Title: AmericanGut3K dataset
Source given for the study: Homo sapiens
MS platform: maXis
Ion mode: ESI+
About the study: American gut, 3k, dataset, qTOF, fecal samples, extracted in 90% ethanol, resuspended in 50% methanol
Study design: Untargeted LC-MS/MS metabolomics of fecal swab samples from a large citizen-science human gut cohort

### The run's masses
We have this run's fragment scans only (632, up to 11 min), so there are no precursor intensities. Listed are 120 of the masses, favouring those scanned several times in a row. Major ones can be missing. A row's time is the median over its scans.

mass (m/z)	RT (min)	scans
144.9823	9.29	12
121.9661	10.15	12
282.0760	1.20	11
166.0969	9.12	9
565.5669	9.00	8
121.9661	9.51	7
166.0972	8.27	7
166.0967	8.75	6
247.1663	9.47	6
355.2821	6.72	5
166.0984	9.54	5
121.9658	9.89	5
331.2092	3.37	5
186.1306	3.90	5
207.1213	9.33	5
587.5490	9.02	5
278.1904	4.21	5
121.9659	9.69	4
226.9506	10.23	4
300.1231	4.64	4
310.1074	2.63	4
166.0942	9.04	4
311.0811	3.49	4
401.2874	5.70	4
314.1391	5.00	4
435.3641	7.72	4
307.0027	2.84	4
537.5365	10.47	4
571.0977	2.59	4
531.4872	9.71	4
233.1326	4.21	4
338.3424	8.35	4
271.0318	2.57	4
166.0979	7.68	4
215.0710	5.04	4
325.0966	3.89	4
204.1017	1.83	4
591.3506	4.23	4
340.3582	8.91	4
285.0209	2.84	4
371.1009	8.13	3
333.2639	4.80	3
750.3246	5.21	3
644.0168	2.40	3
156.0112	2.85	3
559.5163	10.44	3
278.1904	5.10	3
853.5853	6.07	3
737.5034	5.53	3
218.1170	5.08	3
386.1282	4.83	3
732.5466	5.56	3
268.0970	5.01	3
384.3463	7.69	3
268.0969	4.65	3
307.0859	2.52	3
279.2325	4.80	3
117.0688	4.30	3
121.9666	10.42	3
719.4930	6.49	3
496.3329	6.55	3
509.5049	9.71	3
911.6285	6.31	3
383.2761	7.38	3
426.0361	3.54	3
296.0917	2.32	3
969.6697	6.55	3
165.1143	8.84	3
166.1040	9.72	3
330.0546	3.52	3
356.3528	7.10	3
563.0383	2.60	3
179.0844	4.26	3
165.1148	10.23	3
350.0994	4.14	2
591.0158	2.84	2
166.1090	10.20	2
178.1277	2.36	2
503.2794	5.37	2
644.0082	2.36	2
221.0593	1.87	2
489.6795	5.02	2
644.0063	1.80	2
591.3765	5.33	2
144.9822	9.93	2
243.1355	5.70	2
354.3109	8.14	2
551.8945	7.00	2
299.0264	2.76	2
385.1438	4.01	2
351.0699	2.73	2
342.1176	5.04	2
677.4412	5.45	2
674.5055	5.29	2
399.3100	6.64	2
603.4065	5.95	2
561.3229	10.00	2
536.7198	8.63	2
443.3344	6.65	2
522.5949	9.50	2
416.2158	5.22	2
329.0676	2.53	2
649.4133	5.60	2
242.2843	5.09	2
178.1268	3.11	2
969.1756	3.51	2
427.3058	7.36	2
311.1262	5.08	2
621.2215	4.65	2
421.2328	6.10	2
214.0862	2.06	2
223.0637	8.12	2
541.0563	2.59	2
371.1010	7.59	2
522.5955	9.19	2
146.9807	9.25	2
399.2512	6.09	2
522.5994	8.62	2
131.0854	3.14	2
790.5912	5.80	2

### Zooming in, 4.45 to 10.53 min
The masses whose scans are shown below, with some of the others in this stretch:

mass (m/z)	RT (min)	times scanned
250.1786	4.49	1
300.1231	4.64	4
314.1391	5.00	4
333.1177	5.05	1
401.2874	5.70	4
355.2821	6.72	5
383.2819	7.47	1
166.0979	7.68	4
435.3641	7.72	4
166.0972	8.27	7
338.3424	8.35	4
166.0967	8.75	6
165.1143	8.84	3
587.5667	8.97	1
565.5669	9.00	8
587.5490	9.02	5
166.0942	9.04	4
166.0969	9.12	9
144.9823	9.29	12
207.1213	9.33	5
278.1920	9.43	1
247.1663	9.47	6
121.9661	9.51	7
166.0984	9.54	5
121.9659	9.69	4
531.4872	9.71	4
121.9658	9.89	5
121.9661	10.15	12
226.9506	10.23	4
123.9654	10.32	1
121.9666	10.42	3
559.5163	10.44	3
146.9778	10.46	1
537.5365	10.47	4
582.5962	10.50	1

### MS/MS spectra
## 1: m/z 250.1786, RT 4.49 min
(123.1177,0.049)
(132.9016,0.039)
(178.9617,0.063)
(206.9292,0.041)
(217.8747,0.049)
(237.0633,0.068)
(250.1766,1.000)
Best ion formula, uncertain: C13H25NNaO2+. This ion alone may not settle the call.

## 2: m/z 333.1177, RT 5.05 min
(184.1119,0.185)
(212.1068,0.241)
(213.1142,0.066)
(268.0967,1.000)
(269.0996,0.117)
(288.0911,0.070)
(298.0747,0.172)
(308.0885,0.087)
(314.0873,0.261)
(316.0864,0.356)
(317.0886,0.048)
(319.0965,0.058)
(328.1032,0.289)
Likely metal adduct ion.

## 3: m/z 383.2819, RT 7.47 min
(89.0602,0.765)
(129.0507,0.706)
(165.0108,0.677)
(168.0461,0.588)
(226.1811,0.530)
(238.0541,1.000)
Best ion formula, uncertain: C22H39O5+. This scan alone may not settle the call.

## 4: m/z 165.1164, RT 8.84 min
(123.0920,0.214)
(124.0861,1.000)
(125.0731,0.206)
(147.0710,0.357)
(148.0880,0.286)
No confident match or formula.

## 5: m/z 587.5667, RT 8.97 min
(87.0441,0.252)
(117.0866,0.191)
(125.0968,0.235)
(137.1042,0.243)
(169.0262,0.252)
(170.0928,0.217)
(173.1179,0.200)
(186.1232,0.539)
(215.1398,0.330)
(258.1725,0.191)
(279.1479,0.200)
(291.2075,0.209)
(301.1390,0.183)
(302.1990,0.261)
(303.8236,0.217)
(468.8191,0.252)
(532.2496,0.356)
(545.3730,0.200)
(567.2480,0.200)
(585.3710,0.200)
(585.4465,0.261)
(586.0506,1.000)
Fragments with one fitting formula: 125.0968 C8H13O+, 87.0441 C4H7O2+.

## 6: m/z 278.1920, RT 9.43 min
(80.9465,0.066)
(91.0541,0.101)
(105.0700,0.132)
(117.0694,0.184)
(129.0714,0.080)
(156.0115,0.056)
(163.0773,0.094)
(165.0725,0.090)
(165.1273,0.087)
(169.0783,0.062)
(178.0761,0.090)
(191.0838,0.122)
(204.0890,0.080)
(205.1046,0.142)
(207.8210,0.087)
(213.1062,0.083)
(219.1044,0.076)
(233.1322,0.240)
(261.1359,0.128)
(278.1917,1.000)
Best ion formula, uncertain: C20H24N+. This scan alone may not settle the call.

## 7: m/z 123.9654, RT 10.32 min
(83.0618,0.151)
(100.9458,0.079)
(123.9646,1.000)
Likely inorganic or metal-containing ion. This scan alone may not settle the call.

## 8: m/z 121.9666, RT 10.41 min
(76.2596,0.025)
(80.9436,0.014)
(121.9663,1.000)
Likely inorganic or metal-containing ion. This scan alone may not settle the call.

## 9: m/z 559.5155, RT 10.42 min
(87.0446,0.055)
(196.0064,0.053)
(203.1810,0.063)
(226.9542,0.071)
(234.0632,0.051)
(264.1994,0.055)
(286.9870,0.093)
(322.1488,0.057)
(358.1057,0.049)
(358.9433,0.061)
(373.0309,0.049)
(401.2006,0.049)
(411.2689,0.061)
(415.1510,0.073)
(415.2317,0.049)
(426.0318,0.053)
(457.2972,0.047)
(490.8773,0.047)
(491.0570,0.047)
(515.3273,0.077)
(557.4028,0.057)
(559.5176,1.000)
Best ion formula, uncertain: C34H68N2NaO2+. This ion alone may not settle the call.

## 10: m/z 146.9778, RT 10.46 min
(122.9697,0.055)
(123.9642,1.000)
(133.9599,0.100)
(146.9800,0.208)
Likely inorganic or metal-containing ion.

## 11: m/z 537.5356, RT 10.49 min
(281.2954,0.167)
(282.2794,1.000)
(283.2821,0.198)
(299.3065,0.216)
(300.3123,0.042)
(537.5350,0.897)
Tentatively N-[2-(hexadecanoylamino)ethyl]hexadecanamide, CCCCCCCCCCCCCCCC(=O)NCCNC(=O)CCCCCCCCCCCCCCC or a related isomer (C34H68N2O2, [M+H]+).
Peaks: 281.2954 C18H37N2+; 282.2794 C18H36NO+; 299.3065 C18H39N2O+; 537.5350 C34H69N2O2+ precursor

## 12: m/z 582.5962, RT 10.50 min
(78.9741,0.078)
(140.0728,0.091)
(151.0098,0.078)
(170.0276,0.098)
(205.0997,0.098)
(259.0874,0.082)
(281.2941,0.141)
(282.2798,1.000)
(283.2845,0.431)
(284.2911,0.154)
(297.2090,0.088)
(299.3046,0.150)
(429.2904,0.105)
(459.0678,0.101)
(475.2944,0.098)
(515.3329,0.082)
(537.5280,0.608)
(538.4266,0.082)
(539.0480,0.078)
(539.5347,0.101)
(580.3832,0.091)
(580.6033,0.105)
Best ion formula, uncertain: C36H76N3O2+. This scan alone may not settle the call.

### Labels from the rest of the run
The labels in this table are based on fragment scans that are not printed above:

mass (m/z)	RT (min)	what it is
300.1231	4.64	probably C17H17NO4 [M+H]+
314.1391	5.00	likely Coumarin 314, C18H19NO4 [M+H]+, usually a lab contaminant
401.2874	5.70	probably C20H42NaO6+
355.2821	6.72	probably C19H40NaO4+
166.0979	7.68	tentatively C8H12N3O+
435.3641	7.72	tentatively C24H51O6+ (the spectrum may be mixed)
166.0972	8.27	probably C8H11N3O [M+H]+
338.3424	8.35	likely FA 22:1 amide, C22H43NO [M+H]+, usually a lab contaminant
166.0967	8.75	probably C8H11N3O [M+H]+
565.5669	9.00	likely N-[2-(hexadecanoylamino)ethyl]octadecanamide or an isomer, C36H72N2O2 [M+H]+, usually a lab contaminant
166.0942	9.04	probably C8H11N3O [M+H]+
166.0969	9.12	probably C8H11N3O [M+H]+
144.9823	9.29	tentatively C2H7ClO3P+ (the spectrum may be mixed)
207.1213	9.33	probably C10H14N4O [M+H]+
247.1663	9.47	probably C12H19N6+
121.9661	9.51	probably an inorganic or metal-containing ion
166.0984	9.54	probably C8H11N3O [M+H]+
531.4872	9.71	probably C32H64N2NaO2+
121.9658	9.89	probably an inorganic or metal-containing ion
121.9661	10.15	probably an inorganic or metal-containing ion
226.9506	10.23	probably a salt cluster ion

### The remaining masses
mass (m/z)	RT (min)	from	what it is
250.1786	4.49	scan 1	tentatively C13H25NNaO2+
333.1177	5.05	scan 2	probably a metal adduct ion
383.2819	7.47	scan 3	tentatively C22H39O5+
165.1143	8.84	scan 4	unknown
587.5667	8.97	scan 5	unknown
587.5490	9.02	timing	probably [M+Na]+ of the molecule that gives 565.5669 (likely N-[2-(hexadecanoylamino)ethyl]octadecanamide or an isomer), usually a lab contaminant
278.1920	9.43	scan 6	tentatively C20H24N+
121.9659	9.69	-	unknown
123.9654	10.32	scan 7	probably an inorganic or metal-containing ion
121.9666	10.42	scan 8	probably an inorganic or metal-containing ion
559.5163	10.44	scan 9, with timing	probably [M+Na]+ of the molecule that gives 537.5365 (tentatively N-[2-(hexadecanoylamino)ethyl]hexadecanamide or an isomer), usually a lab contaminant
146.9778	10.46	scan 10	probably an inorganic or metal-containing ion
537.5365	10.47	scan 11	tentatively N-[2-(hexadecanoylamino)ethyl]hexadecanamide or an isomer, C34H68N2O2 [M+H]+, usually a lab contaminant
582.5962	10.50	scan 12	tentatively C36H76N3O2+

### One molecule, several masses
- At 9.00 min, 2 masses probably come from one molecule, likely N-[2-(hexadecanoylamino)ethyl]octadecanamide or an isomer (C36H72N2O2), usually a lab contaminant: 565.5669 [M+H]+ and 587.5490 [M+Na]+.
- At 10.47 min, 2 masses probably come from one molecule, tentatively N-[2-(hexadecanoylamino)ethyl]hexadecanamide or an isomer (C34H68N2O2), usually a lab contaminant: 537.5365 [M+H]+ and 559.5163 [M+Na]+.